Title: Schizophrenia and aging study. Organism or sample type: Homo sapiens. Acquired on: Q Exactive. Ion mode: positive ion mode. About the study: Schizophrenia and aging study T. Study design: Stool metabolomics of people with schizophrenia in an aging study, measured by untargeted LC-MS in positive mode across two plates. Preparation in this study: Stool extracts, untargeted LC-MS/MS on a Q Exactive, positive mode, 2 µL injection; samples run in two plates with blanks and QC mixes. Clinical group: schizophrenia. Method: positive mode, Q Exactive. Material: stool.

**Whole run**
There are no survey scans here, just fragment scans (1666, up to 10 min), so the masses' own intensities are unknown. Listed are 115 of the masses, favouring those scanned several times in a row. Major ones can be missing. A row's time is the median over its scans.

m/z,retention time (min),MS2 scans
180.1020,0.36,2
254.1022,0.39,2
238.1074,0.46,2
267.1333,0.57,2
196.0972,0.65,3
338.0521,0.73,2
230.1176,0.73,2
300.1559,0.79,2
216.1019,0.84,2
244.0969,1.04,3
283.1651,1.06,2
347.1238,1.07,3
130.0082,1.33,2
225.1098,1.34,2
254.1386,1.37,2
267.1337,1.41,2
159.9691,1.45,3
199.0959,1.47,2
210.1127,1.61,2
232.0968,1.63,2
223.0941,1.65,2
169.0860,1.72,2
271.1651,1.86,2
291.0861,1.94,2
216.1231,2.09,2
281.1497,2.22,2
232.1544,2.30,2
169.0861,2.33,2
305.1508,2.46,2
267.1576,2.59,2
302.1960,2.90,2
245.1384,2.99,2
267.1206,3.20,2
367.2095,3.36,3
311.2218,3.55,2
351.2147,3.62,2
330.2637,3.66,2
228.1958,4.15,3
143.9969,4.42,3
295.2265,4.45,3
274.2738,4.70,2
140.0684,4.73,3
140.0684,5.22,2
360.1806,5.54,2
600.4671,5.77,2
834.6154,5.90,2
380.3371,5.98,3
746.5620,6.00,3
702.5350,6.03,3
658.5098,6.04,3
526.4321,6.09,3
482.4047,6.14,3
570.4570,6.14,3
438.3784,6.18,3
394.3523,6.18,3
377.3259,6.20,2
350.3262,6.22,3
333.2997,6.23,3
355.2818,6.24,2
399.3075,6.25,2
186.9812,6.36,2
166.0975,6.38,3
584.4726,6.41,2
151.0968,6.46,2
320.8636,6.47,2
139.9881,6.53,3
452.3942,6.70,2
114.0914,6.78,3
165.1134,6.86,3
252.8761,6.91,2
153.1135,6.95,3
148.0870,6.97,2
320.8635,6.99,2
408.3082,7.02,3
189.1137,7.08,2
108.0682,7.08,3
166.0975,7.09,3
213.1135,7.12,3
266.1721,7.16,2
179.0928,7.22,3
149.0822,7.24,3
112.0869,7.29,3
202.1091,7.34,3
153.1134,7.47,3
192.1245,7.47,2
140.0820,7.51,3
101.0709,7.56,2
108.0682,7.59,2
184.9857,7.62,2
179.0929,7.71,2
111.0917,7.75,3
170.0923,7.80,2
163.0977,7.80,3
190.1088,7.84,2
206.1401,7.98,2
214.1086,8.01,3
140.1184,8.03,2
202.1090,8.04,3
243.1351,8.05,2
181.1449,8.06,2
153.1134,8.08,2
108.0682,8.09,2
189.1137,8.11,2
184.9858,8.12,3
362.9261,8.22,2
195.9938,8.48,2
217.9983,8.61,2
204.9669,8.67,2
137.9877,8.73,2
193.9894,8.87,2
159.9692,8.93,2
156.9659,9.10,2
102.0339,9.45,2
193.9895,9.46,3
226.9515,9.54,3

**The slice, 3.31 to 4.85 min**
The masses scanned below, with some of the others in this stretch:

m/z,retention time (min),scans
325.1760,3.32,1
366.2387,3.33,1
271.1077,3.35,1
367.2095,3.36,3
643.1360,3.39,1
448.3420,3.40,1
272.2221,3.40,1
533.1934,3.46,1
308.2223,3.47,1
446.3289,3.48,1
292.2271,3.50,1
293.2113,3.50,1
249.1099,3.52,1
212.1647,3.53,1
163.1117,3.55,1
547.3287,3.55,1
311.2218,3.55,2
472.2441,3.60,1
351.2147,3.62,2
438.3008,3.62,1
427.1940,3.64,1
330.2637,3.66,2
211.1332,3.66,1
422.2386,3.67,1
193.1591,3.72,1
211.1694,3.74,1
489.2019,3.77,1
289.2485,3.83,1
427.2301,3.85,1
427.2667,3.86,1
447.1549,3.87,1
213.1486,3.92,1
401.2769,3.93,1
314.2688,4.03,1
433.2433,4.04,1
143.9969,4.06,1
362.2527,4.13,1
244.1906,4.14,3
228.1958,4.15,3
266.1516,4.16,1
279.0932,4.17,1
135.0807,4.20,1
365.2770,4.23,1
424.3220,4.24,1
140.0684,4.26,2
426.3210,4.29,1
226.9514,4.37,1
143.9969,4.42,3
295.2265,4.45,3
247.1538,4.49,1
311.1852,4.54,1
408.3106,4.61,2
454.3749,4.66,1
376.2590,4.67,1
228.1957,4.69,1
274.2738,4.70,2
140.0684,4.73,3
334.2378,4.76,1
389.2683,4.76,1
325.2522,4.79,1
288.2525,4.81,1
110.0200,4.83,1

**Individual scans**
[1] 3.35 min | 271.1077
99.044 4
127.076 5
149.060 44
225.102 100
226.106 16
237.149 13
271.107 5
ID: C15H15N2O3+; most likely C15H14N2O3 as [M+H]+. No structure assigned. (p = 0.92).
Peak formulas, by exact mass: 99.044: C5H7O2+ | 127.076: C7H11O2+ | 149.060: C9H9O2+ | 225.102: C14H13N2O+ (loss of CH2O2) | 271.107: C15H15N2O3+ (precursor)

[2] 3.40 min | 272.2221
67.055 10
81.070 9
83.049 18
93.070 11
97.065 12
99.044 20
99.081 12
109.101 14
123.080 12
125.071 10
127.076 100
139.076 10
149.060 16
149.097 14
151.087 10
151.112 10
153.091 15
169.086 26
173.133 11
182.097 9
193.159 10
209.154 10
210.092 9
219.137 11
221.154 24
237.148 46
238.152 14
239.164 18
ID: Composition C15H30NO3+; not identified further. (p = 0.90).
Peak formulas, by exact mass: 67.055: C5H7+ | 81.070: C6H9+ | 83.049: C5H7O+ | 93.070: C7H9+ | 97.065: C6H9O+ | 99.044: C5H7O2+ | 99.081: C6H11O+ | 109.101: C8H13+ | 123.080: C8H11O+ | 127.076: C7H11O2+ | 139.076: C8H11O2+ | 149.097: C10H13O+ | 173.133: C13H17+ | 193.159: C13H21O+ | 209.154: C13H21O2+

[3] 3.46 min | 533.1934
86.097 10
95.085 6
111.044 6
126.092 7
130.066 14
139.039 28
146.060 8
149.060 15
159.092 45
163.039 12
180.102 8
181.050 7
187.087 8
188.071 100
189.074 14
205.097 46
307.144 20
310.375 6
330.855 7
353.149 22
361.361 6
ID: Fragments with one fitting formula: 159.092 C10H11N2+, 139.039 C7H7O3+, 130.066 C9H8N+, 126.092 C7H12NO+, 111.044 C6H7O2+, 95.085 C7H11+, 86.097 C5H12N+. Possible markers: 159.092 (tryptophan immonium).

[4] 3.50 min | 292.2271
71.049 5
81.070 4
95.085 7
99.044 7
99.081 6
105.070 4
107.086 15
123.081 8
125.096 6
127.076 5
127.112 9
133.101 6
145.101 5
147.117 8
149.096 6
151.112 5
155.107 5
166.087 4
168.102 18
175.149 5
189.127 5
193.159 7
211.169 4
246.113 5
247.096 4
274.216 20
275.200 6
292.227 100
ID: C18H30NO2+; most likely C18H29NO2 as [M+H]+. No structure assigned. (p = 0.82).
Peak formulas, by exact mass: 71.049: C4H7O+ | 81.070: C6H9+ | 95.085: C7H11+ | 99.044: C5H7O2+ | 99.081: C6H11O+ | 105.070: C8H9+ | 107.086: C8H11+ | 123.081: C8H11O+ | 125.096: C8H13O+ | 127.076: C7H11O2+ | 127.112: C8H15O+ | 133.101: C10H13+ | 145.101: C11H13+ | 147.117: C11H15+ | 149.096: C10H13O+ | 151.112: C10H15O+ | 155.107: C9H15O2+ | 166.087: C9H12NO2+ | 168.102: C9H14NO2+ | 175.149: C13H19+ | 189.127: C13H17O+ | 193.159: C13H21O+ (loss of C5H9NO) | 211.169: C13H23O2+ (loss of C5H7N) | 274.216: C18H28NO+ (loss of H2O) | 275.200: C18H27O2+ (loss of NH3) | 292.227: C18H30NO2+ (precursor)

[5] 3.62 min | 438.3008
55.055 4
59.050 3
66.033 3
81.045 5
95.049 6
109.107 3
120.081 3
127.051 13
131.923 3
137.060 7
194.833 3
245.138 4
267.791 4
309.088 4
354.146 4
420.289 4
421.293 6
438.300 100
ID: Fragments with one fitting formula: 137.060 C8H9O2+, 127.051 C5H7N2O2+, 120.081 C8H10N+, 95.049 C6H7O+, 81.045 C4H5N2+, 66.033 C4H4N+, 55.055 C4H7+. Possible markers: 120.081 (phenylalanine immonium).

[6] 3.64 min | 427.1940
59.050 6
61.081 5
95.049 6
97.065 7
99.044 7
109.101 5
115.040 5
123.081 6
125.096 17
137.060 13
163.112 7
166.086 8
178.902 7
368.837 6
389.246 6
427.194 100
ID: Ion formula probably C19H32NaO9+.
Peak formulas, by exact mass: 59.050: C3H7O+ | 95.049: C6H7O+ | 97.065: C6H9O+ | 99.044: C5H7O2+ | 109.101: C8H13+ | 115.040: C5H7O3+ | 123.081: C8H11O+ | 125.096: C8H13O+ | 137.060: C8H9O2+ | 163.112: C11H15O+ | 427.194: C19H32NaO9+ (precursor)

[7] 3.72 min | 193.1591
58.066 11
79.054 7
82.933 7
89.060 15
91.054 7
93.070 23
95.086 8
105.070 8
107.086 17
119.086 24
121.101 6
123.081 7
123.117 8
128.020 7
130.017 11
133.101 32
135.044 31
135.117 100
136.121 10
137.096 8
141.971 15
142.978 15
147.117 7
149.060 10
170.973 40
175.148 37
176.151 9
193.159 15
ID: Composition C13H21O+; not identified further. (p = 0.99).
Possible structures for C13H20O [M+H]+ (probability): Ionone, CC(=O)C=CC1C(C)=CCCC1(C)C, p=0.24 | beta-ionone, CC(=O)C=CC1=C(C)CCCC1(C)C, p=0.14 | pseudoionone, CC(=O)C=CC=C(C)CCC=C(C)C, p=0.08 | gamma-ionone, C=C1CCCC(C)(C)C1C=CC(C)=O, p=0.06 | not listed, p=0.48
Peak formulas, by exact mass: 79.054: C6H7+ | 91.054: C7H7+ | 93.070: C7H9+ | 95.086: C7H11+ (loss of C6H10O) | 105.070: C8H9+ (loss of C5H12O) | 107.086: C8H11+ (loss of C5H10O) | 119.086: C9H11+ (loss of C4H10O) | 121.101: C9H13+ (loss of C4H8O) | 123.081: C8H11O+ (loss of C5H10) | 123.117: C9H15+ (loss of C4H6O) | 133.101: C10H13+ (loss of C3H8O) | 135.117: C10H15+ (loss of C3H6O) | 137.096: C9H13O+ (loss of C4H8) | 147.117: C11H15+ (loss of C2H6O) | 175.148: C13H19+ (loss of H2O) | 193.159: C13H21O+ (precursor)

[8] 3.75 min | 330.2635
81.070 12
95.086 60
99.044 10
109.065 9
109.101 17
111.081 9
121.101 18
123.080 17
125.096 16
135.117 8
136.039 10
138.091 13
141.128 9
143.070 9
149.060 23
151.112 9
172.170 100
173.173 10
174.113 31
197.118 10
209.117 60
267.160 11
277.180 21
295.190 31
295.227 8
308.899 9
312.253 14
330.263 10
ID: Composition C18H36NO4+; not identified further. (p = 0.97).
Peak formulas, by exact mass: 81.070: C6H9+ | 95.086: C7H11+ | 99.044: C5H7O2+ | 109.065: C7H9O+ | 109.101: C8H13+ | 111.081: C7H11O+ | 121.101: C9H13+ | 123.080: C8H11O+ | 125.096: C8H13O+ | 135.117: C10H15+ | 141.128: C9H17O+ | 143.070: C7H11O3+ | 149.060: C9H9O2+ | 151.112: C10H15O+ | 172.170: C10H22NO+ | 174.113: C8H16NO3+ | 295.227: C18H31O3+ (loss of H2O + NH3) | 312.253: C18H34NO3+ (loss of H2O) | 330.263: C18H36NO4+ (precursor)

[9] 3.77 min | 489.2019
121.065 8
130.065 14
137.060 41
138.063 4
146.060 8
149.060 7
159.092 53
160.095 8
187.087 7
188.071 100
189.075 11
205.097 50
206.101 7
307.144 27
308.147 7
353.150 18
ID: C28H29N2O6+; most likely C28H28N2O6 as [M+H]+. No structure assigned. (p = 0.83). Class: Carboxylic acids and derivatives.
Possible structures for C28H28N2O6 [M+H]+ (probability): EiM07-17257, Cc1c(OC(C)C(=O)NC(Cc2c[nH]c3ccccc23)C(=O)O)ccc2c3c(c(=O)oc12)CCCC3, p=0.43 | not listed, p=0.57
Peak formulas, by exact mass: 121.065: C8H9O+ | 130.065: C9H8N+ | 137.060: C8H9O2+ | 146.060: C9H8NO+ | 149.060: C9H9O2+ | 159.092: C10H11N2+ | 187.087: C11H11N2O+ | 188.071: C11H10NO2+ | 205.097: C11H13N2O2+ | 307.144: C19H19N2O2+ | 353.150: C20H21N2O4+

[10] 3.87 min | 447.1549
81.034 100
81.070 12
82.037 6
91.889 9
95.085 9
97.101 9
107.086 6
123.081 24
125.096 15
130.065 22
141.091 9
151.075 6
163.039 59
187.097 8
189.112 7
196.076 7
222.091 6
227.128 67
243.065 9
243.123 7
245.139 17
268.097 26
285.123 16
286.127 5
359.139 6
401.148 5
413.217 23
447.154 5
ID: C25H23N2O6+; most likely C25H22N2O6 as [M+H]+. No structure assigned. (p = 0.97). Class: Carboxylic acids and derivatives.
Possible structures for C25H22N2O6 [M+H]+ (probability): O=C(O)C(Cc1c[nH]c2ccccc12)N(Cc1ccco1)C(=O)C=Cc1ccc(O)c(O)c1 (in silico), p=0.16 | not listed, p=0.84
Peak formulas, by exact mass: 81.034: C5H5O+ | 81.070: C6H9+ | 95.085: C7H11+ | 97.101: C7H13+ | 107.086: C8H11+ | 123.081: C8H11O+ | 125.096: C8H13O+ | 130.065: C9H8N+ | 141.091: C8H13O2+ | 151.075: C9H11O2+ | 163.039: C9H7O3+ | 187.097: C9H15O4+ | 196.076: C13H10NO+ | 222.091: C15H12NO+ | 243.065: C14H11O4+ | 268.097: C16H14NO3+ | 285.123: C16H17N2O3+ | 359.139: C22H19N2O3+ (loss of C3H4O3) | 447.154: C25H23N2O6+ (precursor)

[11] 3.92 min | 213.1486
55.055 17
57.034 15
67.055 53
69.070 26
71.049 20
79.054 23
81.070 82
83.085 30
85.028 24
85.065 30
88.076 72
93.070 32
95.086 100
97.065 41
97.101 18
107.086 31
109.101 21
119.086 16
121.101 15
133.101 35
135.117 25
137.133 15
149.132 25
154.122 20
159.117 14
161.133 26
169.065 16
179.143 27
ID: Neutral losses: 3 H2O to 159.117, CH2O2 + H2O to 149.132. Fragments with one fitting formula: 161.133 C12H17+, 149.132 C11H17+, 137.133 C10H17+, 135.117 C10H15+, 121.101 C9H13+, 109.101 C8H13+, 107.086 C8H11+, 97.101 C7H13+, 97.065 C6H9O+, 95.086 C7H11+, 93.070 C7H9+, 85.065 C5H9O+, 85.028 C4H5O2+, 83.085 C6H11+, 81.070 C6H9+, 79.054 C6H7+, 71.049 C4H7O+, 69.070 C5H9+, 67.055 C5H7+, 57.034 C3H5O+, 55.055 C4H7+.

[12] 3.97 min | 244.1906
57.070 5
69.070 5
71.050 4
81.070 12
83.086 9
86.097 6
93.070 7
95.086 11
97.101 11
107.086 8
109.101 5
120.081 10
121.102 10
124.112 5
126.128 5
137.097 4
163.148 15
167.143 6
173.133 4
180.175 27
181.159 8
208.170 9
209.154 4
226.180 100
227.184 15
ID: C13H26NO3+; most likely C13H25NO3 as [M+H]+. No structure assigned. (p = 0.95). Class: Fatty Acyls.
Possible structures for C13H25NO3 [M+H]+ (probability): 13-amino-13-oxotridecanoic acid, NC(=O)CCCCCCCCCCCC(=O)O (in silico), p=0.21 | not listed, p=0.79
Peak formulas, by exact mass: 57.070: C4H9+ | 69.070: C5H9+ | 71.050: C4H7O+ | 81.070: C6H9+ | 83.086: C6H11+ | 86.097: C5H12N+ | 93.070: C7H9+ | 95.086: C7H11+ | 97.101: C7H13+ | 107.086: C8H11+ | 109.101: C8H13+ | 120.081: C8H10N+ | 121.102: C9H13+ | 124.112: C8H14N+ | 126.128: C8H16N+ | 163.148: C12H19+ | 167.143: C11H19O+ (loss of C2H7NO2) | 173.133: C13H17+ | 180.175: C12H22N+ (loss of CH2O2 + H2O) | 181.159: C12H21O+ (loss of CH5NO2) | 208.170: C13H22NO+ (loss of 2 H2O) | 209.154: C13H21O2+ (loss of H2O + NH3) | 226.180: C13H24NO2+ (loss of H2O)

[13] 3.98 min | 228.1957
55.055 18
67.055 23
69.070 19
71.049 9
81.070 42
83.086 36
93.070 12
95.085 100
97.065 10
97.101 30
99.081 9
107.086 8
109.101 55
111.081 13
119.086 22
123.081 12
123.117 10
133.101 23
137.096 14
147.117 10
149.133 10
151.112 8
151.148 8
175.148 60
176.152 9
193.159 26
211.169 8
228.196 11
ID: Composition C13H26NO2+; not identified further. (p = 1.00).
Peak formulas, by exact mass: 55.055: C4H7+ | 67.055: C5H7+ | 69.070: C5H9+ | 71.049: C4H7O+ | 81.070: C6H9+ | 83.086: C6H11+ | 93.070: C7H9+ | 95.085: C7H11+ | 97.065: C6H9O+ | 97.101: C7H13+ | 99.081: C6H11O+ | 107.086: C8H11+ | 109.101: C8H13+ | 111.081: C7H11O+ | 119.086: C9H11+ | 123.081: C8H11O+ | 123.117: C9H15+ | 133.101: C10H13+ | 147.117: C11H15+ | 149.133: C11H17+ | 151.112: C10H15O+ | 151.148: C11H19+ (loss of C2H7NO2) | 175.148: C13H19+ (loss of 2 H2O + NH3) | 193.159: C13H21O+ (loss of H2O + NH3) | 211.169: C13H23O2+ (loss of NH3) | 228.196: C13H26NO2+ (precursor)

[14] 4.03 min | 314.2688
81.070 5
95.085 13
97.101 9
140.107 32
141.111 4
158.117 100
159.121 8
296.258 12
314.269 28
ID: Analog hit: a known compound | CC(C)CC1NC(=O)CCCCCCCC(C)OC(=O)CC1O | [M+H]+ | delta -13.9793 | +H2 -O. That gives C18H35NO3 ([M+H]+). The scaffold is a hypothesis.
Peak formulas, by exact mass: 140.107: C8H14NO+ | 158.117: C8H16NO2+ | 296.258: C18H34NO2+ (loss of H2O) | 314.269: C18H36NO3+ (precursor)

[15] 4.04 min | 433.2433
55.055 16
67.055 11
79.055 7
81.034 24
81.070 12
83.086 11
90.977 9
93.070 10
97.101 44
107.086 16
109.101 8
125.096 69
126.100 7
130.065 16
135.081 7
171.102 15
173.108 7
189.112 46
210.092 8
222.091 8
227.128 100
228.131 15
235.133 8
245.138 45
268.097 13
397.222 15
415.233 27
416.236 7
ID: Ion formula probably C21H37O9+.
Peak formulas, by exact mass: 55.055: C4H7+ | 67.055: C5H7+ | 79.055: C6H7+ | 81.034: C5H5O+ | 81.070: C6H9+ | 83.086: C6H11+ | 93.070: C7H9+ | 97.101: C7H13+ | 107.086: C8H11+ | 109.101: C8H13+ | 125.096: C8H13O+ | 135.081: C9H11O+ | 171.102: C9H15O3+ | 189.112: C9H17O4+ | 227.128: C12H19O4+ | 235.133: C14H19O3+ | 245.138: C12H21O5+ | 397.222: C21H33O7+ (loss of 2 H2O) | 415.233: C21H35O8+ (loss of H2O)

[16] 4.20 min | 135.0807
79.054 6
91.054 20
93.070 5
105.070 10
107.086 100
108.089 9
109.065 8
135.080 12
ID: C9H11O+; most likely C9H10O as [M+H]+. No structure assigned. (p = 0.88).
Possible structures for C9H10O [M+H]+ (probability): 3,4-Dimethylbenzaldehyde, Cc1ccc(C=O)cc1C, p=0.15 | 2,4-Dimethylbenzaldehyde, Cc1ccc(C=O)c(C)c1, p=0.07 | 3,5-Dimethylbenzaldehyde, Cc1cc(C)cc(C=O)c1, p=0.04 | not listed, p=0.74
Peak formulas, by exact mass: 79.054: C6H7+ (loss of C3H4O) | 91.054: C7H7+ (loss of C2H4O) | 93.070: C7H9+ (loss of C2H2O) | 105.070: C8H9+ (loss of CH2O) | 107.086: C8H11+ (loss of CO) | 109.065: C7H9O+ (loss of C2H2) | 135.080: C9H11O+ (precursor)

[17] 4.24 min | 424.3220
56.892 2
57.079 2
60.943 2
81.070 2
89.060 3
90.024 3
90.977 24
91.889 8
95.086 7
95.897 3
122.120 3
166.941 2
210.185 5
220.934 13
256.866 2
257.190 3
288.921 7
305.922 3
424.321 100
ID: Fragments with one fitting formula: 95.086 C7H11+, 89.060 C4H9O2+, 81.070 C6H9+.

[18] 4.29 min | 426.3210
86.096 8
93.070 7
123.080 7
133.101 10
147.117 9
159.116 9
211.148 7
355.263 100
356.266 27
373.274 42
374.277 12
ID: Composition C24H44NO5+; not identified further. (p = 1.00).
Peak formulas, by exact mass: 93.070: C7H9+ | 123.080: C8H11O+ | 133.101: C10H13+ | 147.117: C11H15+ | 159.116: C12H15+ | 211.148: C16H19+ | 355.263: C24H35O2+ | 373.274: C24H37O3+ (loss of 2 H2O + NH3)

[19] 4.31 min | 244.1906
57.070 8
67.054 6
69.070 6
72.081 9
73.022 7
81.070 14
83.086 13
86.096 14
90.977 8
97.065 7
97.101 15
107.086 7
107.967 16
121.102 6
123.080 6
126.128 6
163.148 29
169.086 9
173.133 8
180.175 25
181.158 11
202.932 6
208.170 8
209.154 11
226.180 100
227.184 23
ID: Composition C13H26NO3+; not identified further. (p = 1.00).
Peak formulas, by exact mass: 57.070: C4H9+ | 67.054: C5H7+ | 69.070: C5H9+ | 72.081: C4H10N+ | 81.070: C6H9+ | 83.086: C6H11+ | 86.096: C5H12N+ | 97.065: C6H9O+ | 97.101: C7H13+ | 107.086: C8H11+ | 121.102: C9H13+ | 123.080: C8H11O+ | 126.128: C8H16N+ | 163.148: C12H19+ | 173.133: C13H17+ | 180.175: C12H22N+ (loss of CH2O2 + H2O) | 181.158: C12H21O+ (loss of CH5NO2) | 208.170: C13H22NO+ (loss of 2 H2O) | 209.154: C13H21O2+ (loss of H2O + NH3) | 226.180: C13H24NO2+ (loss of H2O)

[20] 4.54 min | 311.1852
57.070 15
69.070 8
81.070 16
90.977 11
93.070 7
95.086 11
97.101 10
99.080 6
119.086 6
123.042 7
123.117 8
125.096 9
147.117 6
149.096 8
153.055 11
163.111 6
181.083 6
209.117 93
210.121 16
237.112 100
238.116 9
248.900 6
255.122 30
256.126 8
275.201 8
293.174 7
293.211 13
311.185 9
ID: Ion formula probably C17H27O5+. (p = 0.83).
Peak formulas, by exact mass: 57.070: C4H9+ | 69.070: C5H9+ | 81.070: C6H9+ | 93.070: C7H9+ | 95.086: C7H11+ | 97.101: C7H13+ | 99.080: C6H11O+ | 119.086: C9H11+ | 123.117: C9H15+ | 125.096: C8H13O+ | 147.117: C11H15+ | 149.096: C10H13O+ | 153.055: C8H9O3+ | 163.111: C11H15O+ | 209.117: C12H17O3+ | 237.112: C13H17O4+ (loss of C4H10O) | 255.122: C13H19O5+ (loss of C4H8) | 293.174: C17H25O4+ (loss of H2O) | 311.185: C17H27O5+ (precursor)

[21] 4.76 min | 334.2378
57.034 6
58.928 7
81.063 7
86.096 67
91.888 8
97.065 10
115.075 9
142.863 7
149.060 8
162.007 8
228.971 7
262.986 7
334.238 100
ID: Composition C20H32NO3+; not identified further. (p = 0.98).
Peak formulas, by exact mass: 57.034: C3H5O+ | 86.096: C5H12N+ | 97.065: C6H9O+ | 115.075: C6H11O2+ | 149.060: C9H9O2+ | 334.238: C20H32NO3+ (precursor)

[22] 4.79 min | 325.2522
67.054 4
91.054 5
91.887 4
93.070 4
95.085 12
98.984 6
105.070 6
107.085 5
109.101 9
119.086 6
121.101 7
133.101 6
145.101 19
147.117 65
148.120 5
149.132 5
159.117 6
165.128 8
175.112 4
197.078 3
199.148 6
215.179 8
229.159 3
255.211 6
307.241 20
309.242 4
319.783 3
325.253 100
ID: Composition C23H33O+; not identified further. (p = 0.99).
Peak formulas, by exact mass: 67.054: C5H7+ | 91.054: C7H7+ | 93.070: C7H9+ | 95.085: C7H11+ | 105.070: C8H9+ | 107.085: C8H11+ | 109.101: C8H13+ | 119.086: C9H11+ | 121.101: C9H13+ | 133.101: C10H13+ | 145.101: C11H13+ | 147.117: C11H15+ | 149.132: C11H17+ | 159.117: C12H15+ | 165.128: C11H17O+ | 175.112: C12H15O+ | 199.148: C15H19+ | 215.179: C16H23+ | 229.159: C16H21O+ (loss of C7H12) | 255.211: C19H27+ (loss of C4H6O) | 307.241: C23H31+ (loss of H2O) | 325.253: C23H33O+ (precursor)

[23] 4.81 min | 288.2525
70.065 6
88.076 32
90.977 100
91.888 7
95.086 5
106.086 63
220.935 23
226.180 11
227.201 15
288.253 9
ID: [M+H]+ of C16H33NO3: Lauryl diethanolamide, CCCCCCCCCCCC(=O)N(CCO)CCO, or an isomer much like it. Some main peaks are unassigned, so the spectrum may be mixed.

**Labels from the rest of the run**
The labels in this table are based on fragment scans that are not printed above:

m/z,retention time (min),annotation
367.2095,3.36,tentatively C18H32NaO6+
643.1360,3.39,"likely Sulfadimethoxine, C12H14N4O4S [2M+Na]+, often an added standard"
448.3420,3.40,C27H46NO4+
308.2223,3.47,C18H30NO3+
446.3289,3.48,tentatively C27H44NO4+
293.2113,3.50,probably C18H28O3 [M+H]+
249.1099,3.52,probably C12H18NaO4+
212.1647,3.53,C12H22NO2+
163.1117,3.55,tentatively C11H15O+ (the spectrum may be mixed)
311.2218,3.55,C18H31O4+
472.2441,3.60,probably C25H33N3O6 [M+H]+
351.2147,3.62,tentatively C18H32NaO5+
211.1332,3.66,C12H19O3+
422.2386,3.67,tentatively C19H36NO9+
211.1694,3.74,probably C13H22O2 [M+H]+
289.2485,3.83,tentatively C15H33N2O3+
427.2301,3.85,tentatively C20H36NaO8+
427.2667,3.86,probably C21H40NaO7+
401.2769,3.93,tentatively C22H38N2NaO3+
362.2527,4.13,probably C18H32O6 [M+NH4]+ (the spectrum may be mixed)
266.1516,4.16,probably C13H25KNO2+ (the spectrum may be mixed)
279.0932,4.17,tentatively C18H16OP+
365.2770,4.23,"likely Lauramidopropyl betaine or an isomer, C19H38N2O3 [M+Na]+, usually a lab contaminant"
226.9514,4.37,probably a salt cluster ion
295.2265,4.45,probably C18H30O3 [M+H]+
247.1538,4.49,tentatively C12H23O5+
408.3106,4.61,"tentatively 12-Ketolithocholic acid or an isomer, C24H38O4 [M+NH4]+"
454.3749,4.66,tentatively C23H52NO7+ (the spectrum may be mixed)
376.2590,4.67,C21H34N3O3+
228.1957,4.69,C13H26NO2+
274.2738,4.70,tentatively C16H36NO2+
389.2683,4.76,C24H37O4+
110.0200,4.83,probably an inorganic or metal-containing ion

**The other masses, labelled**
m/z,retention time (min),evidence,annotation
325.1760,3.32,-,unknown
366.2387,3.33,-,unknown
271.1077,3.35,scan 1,probably C15H14N2O3 [M+H]+
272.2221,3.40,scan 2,C15H30NO3+
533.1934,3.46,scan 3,unknown
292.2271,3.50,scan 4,probably C18H29NO2 [M+H]+
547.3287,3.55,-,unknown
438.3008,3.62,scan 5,unknown
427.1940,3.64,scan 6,tentatively C19H32NaO9+
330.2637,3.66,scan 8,C18H36NO4+
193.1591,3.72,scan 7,C13H21O+
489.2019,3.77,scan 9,probably C28H28N2O6 [M+H]+
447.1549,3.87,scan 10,probably C25H22N2O6 [M+H]+
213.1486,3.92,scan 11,unknown
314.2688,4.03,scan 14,probably C18H35NO3 [M+H]+
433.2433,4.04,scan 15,tentatively C21H37O9+
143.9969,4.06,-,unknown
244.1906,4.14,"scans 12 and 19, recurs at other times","probably C13H25NO3 [M+H]+ (perhaps background, or a peak's tail)"
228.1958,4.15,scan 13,C13H26NO2+
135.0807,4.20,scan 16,probably C9H10O [M+H]+
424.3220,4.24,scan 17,unknown
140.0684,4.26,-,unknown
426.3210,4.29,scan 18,C24H44NO5+
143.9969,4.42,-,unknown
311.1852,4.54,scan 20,tentatively C17H27O5+
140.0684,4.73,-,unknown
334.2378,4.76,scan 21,C20H32NO3+
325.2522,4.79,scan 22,C23H33O+
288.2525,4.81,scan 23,"likely Lauryl diethanolamide or an isomer, C16H33NO3 [M+H]+ (the spectrum may be mixed), usually a lab contaminant"